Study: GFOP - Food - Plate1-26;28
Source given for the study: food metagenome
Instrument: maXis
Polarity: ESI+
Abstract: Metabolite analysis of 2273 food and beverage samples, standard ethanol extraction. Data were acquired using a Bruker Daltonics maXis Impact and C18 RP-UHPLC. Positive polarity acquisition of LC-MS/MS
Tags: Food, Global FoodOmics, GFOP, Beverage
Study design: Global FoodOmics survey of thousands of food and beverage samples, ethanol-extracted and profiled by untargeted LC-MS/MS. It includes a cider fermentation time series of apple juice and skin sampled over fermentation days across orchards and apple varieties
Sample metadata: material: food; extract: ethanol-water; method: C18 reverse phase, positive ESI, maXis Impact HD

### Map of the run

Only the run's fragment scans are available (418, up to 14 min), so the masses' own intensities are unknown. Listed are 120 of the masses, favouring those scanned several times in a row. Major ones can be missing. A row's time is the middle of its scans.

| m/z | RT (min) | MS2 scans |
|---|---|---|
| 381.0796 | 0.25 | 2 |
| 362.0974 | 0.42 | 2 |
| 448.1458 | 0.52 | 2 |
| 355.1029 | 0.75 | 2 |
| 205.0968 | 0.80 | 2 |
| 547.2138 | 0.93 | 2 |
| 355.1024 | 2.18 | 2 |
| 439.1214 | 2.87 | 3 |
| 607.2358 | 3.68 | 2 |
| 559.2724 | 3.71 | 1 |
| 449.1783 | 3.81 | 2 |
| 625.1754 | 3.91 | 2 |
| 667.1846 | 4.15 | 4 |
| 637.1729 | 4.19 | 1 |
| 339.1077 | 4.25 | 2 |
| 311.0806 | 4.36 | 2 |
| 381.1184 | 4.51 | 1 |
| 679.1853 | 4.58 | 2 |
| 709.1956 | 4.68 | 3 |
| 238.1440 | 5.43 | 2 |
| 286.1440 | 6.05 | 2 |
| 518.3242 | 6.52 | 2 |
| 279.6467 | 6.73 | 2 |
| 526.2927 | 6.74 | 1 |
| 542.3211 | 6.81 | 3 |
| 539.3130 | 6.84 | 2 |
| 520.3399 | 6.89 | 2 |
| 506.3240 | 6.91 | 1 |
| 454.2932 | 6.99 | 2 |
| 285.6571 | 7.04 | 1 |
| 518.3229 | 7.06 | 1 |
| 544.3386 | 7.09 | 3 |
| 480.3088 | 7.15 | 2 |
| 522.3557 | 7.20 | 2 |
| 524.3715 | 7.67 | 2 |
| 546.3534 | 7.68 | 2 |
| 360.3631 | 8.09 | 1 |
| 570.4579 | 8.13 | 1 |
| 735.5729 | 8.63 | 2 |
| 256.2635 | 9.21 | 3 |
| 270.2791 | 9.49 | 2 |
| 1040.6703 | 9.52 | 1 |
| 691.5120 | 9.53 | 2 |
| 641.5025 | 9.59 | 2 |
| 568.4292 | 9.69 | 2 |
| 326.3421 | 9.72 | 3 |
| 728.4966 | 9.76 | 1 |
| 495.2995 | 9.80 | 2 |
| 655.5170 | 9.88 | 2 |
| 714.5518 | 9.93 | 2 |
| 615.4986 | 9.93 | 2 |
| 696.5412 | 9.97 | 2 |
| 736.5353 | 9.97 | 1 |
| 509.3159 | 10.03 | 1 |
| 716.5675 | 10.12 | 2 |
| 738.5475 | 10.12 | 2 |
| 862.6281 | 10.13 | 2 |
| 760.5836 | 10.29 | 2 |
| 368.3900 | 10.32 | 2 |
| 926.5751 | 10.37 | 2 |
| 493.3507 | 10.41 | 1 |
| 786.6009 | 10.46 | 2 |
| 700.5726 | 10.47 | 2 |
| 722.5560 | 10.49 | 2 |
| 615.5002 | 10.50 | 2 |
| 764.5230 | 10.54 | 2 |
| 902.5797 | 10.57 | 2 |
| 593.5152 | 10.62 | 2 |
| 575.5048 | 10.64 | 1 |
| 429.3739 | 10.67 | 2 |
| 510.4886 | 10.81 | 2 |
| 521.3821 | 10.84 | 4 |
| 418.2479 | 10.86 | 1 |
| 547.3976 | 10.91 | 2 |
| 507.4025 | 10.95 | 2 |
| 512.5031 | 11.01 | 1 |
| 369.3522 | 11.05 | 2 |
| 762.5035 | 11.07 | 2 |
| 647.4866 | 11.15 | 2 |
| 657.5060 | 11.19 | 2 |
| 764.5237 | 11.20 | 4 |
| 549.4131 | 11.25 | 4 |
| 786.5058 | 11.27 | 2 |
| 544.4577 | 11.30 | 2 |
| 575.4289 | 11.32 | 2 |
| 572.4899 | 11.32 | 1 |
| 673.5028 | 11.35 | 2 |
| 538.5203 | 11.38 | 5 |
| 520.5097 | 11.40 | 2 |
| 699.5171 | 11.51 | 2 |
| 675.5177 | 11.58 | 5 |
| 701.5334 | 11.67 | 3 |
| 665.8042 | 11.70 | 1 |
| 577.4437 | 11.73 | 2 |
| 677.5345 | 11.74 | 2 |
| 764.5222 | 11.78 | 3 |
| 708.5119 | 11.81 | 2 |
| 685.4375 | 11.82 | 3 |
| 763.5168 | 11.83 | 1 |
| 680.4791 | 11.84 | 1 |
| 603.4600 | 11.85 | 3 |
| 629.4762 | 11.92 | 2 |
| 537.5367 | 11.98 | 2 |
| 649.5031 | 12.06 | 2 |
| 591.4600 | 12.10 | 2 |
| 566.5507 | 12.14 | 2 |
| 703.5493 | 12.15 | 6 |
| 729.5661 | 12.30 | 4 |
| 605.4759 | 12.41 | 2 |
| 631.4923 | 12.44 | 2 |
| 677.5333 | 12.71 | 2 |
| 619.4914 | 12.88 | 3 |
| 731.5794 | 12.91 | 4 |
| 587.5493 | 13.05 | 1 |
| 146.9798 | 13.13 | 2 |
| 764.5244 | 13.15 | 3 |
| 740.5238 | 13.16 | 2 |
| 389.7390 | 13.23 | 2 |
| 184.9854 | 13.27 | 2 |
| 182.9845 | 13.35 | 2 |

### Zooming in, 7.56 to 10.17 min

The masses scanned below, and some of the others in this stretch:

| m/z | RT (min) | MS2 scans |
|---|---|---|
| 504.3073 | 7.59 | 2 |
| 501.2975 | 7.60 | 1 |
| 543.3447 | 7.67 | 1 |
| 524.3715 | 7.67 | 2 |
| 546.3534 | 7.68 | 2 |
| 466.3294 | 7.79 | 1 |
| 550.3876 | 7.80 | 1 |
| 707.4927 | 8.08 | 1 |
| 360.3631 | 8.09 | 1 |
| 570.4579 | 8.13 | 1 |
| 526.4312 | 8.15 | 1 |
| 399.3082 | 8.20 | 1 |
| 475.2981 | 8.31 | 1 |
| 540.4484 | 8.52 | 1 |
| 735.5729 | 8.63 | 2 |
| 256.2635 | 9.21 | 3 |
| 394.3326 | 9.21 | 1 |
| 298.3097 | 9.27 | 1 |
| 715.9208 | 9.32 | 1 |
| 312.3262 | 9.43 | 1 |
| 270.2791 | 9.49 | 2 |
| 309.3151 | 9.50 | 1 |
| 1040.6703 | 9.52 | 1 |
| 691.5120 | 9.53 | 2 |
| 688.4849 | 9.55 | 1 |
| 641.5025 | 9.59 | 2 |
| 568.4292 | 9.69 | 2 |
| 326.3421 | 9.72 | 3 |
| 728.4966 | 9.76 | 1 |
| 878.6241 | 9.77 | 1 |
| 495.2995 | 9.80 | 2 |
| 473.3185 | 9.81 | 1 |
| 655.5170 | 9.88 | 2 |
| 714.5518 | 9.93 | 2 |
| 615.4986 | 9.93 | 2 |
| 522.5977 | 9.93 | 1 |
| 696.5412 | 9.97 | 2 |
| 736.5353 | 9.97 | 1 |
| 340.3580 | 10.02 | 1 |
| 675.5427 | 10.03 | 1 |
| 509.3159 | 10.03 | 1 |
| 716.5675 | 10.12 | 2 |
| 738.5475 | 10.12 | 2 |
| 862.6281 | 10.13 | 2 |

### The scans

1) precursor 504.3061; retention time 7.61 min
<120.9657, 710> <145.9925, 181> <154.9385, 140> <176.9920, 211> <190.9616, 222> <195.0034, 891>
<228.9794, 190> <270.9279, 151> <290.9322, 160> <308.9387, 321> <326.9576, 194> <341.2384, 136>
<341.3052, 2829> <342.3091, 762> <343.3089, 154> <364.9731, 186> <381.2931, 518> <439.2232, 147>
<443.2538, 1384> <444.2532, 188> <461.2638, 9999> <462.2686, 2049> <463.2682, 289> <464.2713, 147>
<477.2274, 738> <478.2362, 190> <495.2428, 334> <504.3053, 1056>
A weak lead: LPE 18:0, C23H48NO7P, [M+Na]+. A better scan would help confirm this.

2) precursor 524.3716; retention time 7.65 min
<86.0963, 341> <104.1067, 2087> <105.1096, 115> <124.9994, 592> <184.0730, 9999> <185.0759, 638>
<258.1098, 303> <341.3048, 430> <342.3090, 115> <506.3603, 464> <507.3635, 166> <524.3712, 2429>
Fragment formulas: 506.3603 C26H53NO6P+, 341.3048 C21H41O3+, 184.0730 C5H15NO4P+, 124.9994 C2H6O4P+, 104.1067 C5H14NO+. Lipid: LPC 18:0 (C26H54NO7P, [M+H]+).

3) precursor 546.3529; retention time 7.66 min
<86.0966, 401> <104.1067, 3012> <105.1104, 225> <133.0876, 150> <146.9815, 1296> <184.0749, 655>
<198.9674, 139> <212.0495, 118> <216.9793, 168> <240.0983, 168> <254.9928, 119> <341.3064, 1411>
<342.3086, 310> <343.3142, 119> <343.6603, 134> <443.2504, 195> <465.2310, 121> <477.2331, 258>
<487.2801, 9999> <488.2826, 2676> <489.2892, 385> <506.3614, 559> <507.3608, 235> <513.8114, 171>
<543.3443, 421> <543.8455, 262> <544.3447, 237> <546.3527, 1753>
Elutes with scan 2, and the two masses fit one molecule, C26H54NO7P, as [M+H]+ there and [M+Na]+ here. Assigned ions: 184.0749 C12H10NO+, 146.9815 C2H5NaO4P+, 104.1067 C5H14NO+. A weak lead: LPC 18:0, C26H54NO7P, [M+Na]+.

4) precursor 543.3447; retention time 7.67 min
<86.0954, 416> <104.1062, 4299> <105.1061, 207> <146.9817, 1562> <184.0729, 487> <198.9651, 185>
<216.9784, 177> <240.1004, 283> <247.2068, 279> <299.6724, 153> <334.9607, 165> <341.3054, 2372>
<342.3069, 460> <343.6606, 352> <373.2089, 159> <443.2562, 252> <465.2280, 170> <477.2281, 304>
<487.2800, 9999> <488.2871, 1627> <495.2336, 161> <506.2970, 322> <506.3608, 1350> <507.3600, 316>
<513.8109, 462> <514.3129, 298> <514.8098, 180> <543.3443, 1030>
Neutral losses: C4H8 to 487.2800. Low-mass fragments fit 104.1062 C5H14NO+. Possible markers: 104.1062 (choline).

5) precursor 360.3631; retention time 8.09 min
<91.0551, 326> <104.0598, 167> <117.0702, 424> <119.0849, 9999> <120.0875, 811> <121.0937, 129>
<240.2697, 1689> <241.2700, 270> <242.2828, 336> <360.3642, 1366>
Fragment formulas: 119.0849 C9H11+, 117.0702 C9H9+. [M]+ of C25H46N; a weak lead is (4-ethylphenyl)methyl-dimethyl-tetradecylazanium, CCCCCCCCCCCCCC[N+](C)(C)Cc1ccc(CC)cc1 or something close to it. Likely class: Benzene and substituted derivatives.

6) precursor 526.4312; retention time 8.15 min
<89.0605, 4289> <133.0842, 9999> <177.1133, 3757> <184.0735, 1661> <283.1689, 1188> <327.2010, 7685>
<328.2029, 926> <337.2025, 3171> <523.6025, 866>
Composition C27H60NO8+; not identified further. A better scan would help confirm this.

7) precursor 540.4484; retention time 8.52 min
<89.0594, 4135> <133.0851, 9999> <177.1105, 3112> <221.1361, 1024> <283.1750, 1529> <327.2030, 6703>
[M+NH4]+ of C28H58O8; a weak lead is CCCCCCCCCCCCCCOCCOCCOCCOCCOCCOCCOCCO or something close to it. Likely class: Organooxygen compounds.

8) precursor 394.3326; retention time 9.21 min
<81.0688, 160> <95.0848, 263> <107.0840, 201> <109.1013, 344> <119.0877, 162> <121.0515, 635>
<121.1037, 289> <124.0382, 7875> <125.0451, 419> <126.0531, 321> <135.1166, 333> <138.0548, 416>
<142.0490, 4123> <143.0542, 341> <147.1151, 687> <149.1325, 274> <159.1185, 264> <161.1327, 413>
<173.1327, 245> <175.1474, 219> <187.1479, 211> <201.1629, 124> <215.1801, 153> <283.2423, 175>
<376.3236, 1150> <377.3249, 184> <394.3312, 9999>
Assigned ions: 161.1327 C12H17+, 142.0490 C6H8NO3+, 138.0548 C7H8NO2+, 124.0382 C6H6NO2+. Ion formula probably C24H44NO3+.

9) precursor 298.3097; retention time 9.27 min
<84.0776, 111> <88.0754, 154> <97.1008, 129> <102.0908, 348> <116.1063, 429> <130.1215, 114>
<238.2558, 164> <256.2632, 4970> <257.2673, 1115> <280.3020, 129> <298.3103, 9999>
Fragment formulas: 256.2632 C16H34NO+, 116.1063 C6H14NO+, 102.0908 C5H12NO+. Ion C19H40NO+, likely [M+H]+ of C19H39NO; structure open.

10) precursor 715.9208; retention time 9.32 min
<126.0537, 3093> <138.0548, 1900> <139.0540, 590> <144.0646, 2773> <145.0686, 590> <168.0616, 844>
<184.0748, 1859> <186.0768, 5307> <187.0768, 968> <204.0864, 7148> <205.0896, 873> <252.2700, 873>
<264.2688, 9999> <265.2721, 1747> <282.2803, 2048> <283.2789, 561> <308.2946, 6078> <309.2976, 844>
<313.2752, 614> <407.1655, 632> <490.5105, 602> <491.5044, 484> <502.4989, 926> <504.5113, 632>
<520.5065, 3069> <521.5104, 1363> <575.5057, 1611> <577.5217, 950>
Low-mass fragments fit 144.0646 C6H10NO3+, 138.0548 C7H8NO2+.

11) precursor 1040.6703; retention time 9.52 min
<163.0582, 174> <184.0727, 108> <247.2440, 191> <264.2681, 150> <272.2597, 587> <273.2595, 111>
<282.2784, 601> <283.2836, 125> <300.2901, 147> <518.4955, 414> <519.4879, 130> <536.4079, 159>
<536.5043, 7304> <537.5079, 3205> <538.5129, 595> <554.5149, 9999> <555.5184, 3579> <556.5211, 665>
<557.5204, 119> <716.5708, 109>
Ion formula probably C52H98NO19+. Some main peaks are unassigned, so the spectrum may be mixed.

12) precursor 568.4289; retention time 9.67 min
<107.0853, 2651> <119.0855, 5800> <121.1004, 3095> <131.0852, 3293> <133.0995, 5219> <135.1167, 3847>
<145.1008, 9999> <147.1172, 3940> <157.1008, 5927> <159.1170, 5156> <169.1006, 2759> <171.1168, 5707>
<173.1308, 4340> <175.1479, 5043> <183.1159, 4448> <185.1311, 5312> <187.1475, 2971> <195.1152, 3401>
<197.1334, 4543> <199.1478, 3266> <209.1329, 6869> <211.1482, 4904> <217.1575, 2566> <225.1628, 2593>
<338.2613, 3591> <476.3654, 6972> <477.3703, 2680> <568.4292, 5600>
Low-mass fragments fit 171.1168 C13H15+, 159.1170 C12H15+, 157.1008 C12H13+, 145.1008 C11H13+, 119.0855 C9H11+.

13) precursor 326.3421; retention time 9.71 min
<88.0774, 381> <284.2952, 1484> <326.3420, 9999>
Neutral losses: C3H6 to 284.2952. Ion formula probably C21H44NO+.

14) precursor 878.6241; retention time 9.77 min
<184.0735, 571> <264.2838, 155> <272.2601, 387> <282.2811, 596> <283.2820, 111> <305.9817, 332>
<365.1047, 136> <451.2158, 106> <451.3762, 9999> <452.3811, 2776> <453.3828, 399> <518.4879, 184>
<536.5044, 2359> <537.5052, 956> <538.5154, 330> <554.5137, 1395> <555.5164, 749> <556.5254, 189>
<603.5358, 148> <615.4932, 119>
Neutral losses: C12H20O10 to 554.5137. A weak lead: Hex2Cer 34:1;O3, C46H87NO14, [M+H]+. A better scan would help confirm this.

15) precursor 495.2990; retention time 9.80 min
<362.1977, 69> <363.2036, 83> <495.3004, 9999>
Ion C29H45NaO3P+, likely [M+Na]+ of C29H45O3P; structure open. Likely class: Benzene and substituted derivatives. This ion alone may not settle the call.

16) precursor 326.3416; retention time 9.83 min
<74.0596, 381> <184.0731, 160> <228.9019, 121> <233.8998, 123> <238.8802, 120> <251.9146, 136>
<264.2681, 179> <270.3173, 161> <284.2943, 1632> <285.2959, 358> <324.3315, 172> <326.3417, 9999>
Neutral losses: C3H6 to 284.2943. Fragments: 284.2943 C18H38NO+, 264.2681 C18H34N+, 74.0596 C3H8NO+. Ion formula probably C21H44NO+.
Candidates for C21H43NO [M+H]+, with the chance of each:
- 0.16 N-propan-2-yloctadecanamide, CCCCCCCCCCCCCCCCCC(=O)NC(C)C
- 0.07 16-methyl-N-propan-2-ylheptadecanamide, CC(C)CCCCCCCCCCCCCCC(=O)NC(C)C
- 0.77 something else

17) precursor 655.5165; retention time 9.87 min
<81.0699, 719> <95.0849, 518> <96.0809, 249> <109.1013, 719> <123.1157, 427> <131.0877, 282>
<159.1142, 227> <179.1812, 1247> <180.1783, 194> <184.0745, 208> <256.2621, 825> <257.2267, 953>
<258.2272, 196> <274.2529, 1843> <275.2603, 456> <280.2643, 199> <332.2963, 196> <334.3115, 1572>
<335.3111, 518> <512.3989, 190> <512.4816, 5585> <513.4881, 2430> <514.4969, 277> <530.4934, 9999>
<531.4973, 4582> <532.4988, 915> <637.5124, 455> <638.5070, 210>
Low-mass fragments fit 109.1013 C8H13+, 95.0849 C7H11+, 81.0699 C6H9+.

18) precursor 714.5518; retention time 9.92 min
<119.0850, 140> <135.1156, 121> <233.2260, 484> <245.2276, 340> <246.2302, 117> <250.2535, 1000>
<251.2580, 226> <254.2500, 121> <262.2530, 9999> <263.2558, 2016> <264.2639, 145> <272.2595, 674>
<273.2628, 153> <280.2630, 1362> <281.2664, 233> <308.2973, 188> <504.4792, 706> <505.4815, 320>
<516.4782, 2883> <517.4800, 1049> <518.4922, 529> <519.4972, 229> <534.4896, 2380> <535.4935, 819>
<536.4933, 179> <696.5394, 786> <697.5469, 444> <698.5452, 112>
Peaks explained: 696.5394 C40H74NO8+, 518.4922 C34H64NO2+, 280.2630 C18H34NO+, 262.2530 C18H32N+, 233.2260 C17H29+. A weak lead: HexCer 34:2;O3, C40H75NO9, [M+H]+.

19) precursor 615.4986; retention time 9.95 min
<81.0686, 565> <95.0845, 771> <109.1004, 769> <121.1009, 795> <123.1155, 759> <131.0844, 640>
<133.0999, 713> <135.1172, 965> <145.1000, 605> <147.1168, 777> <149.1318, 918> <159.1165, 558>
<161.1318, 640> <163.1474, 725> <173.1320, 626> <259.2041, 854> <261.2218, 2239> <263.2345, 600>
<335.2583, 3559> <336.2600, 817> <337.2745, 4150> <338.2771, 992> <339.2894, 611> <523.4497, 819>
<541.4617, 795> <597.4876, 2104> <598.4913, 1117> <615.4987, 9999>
Neutral losses: H2O to 597.4876. Assigned ions: 597.4876 C39H65O4+, 335.2583 C21H35O3+. Composition C39H67O5+; not identified further. Likely class: Glycerolipids.

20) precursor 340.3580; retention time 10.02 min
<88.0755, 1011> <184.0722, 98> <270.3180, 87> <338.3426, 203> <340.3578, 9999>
Ion C22H46NO+, likely [M+H]+ of C22H45NO; structure open. A better scan would help confirm this.
Candidates for C22H45NO [M+H]+, with the chance of each:
- 0.32 N-octadecylbutanamide, CCCCCCCCCCCCCCCCCCNC(=O)CCC
- 0.04 4-octadecylmorpholine, CCCCCCCCCCCCCCCCCCN1CCOCC1
- 0.03 Docosanamide, CCCCCCCCCCCCCCCCCCCCCC(N)=O
- 0.03 2-methyl-N-octadecylpropanamide, CCCCCCCCCCCCCCCCCCNC(=O)C(C)C
- 0.58 something else

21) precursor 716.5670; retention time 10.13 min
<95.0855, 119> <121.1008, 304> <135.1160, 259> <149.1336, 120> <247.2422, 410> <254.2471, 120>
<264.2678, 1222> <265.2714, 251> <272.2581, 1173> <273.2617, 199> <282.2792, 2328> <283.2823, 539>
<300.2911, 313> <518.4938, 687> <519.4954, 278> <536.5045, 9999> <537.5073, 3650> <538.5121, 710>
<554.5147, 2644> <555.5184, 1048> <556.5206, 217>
Assigned ions: 554.5147 C34H68NO4+, 282.2792 C18H36NO+. Composition C40H78NO9+; not identified further.

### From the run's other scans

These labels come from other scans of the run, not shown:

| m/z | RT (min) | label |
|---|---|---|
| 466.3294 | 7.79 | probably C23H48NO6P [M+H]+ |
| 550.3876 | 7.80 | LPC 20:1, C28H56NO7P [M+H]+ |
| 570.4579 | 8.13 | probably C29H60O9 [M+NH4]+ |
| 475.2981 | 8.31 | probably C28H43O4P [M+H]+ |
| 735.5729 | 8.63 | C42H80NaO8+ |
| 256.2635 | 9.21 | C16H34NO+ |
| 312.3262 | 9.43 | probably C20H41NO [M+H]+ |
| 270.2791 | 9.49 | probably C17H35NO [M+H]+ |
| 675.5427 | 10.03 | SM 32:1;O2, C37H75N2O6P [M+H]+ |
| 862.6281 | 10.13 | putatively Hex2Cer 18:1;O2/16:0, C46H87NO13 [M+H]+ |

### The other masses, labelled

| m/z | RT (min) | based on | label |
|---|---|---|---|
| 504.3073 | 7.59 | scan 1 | tentatively LPE 18:0, C23H48NO7P [M+Na]+ |
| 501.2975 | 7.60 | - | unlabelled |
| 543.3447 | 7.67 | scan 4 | unlabelled |
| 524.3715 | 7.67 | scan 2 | LPC 18:0, C26H54NO7P [M+H]+ |
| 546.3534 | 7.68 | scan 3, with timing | probably [M+Na]+ of the molecule that gives 524.3715 (LPC 18:0) |
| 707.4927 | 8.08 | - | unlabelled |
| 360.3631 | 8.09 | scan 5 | tentatively (4-ethylphenyl)methyl-dimethyl-tetradecylazanium or an isomer, C25H46N [M]+, usually a lab contaminant |
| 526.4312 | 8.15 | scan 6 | probably C27H60NO8+ |
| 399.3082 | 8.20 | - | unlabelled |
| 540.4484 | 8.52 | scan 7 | tentatively CCCCCCCCCCCCCCOCCOCCOCCOCCOCCOCCOCCO or an isomer, C28H58O8 [M+NH4]+, usually a lab contaminant |
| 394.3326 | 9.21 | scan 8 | tentatively C24H44NO3+ |
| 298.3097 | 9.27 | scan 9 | probably C19H39NO [M+H]+ |
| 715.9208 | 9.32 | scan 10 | unlabelled |
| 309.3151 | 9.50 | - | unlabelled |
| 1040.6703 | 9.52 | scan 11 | tentatively C52H98NO19+ (the spectrum may be mixed) |
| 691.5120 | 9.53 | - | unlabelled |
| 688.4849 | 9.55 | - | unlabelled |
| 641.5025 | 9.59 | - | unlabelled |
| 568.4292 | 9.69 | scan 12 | unlabelled |
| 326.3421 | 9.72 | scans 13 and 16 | tentatively C21H44NO+ |
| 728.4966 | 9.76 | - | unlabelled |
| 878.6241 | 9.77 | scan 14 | tentatively Hex2Cer 34:1;O3, C46H87NO14 [M+H]+ |
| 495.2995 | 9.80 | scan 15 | probably C29H45O3P [M+Na]+ |
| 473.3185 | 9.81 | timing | probably [M+H]+ of the molecule that gives 495.2995 (C29H45O3P) |
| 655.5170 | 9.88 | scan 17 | unlabelled |
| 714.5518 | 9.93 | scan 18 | tentatively HexCer 34:2;O3, C40H75NO9 [M+H]+ |
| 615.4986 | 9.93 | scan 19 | C39H67O5+ |
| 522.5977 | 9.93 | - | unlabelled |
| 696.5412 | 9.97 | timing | probably [M+H-H2O]+ of the molecule that gives 714.5518 (tentatively HexCer 34:2;O3) |
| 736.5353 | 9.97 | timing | probably [M+Na]+ of the molecule that gives 714.5518 (tentatively HexCer 34:2;O3) |
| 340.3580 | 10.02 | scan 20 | probably C22H45NO [M+H]+ |
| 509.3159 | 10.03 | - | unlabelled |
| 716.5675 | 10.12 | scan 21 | probably C40H78NO9+ |
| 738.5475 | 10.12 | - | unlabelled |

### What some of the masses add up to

- At 7.67 min, 2 masses probably come from one molecule, LPC 18:0 (C26H54NO7P): 524.3715 [M+H]+ and 546.3534 [M+Na]+.
- At 9.80 min, 2 masses probably come from one molecule, C29H45O3P: 495.2995 [M+Na]+ and 473.3185 [M+H]+.
- At 9.93 min, 3 masses probably come from one molecule, tentatively HexCer 34:2;O3 (C40H75NO9): 714.5518 [M+H]+, 736.5353 [M+Na]+ and 696.5412 [M+H-H2O]+.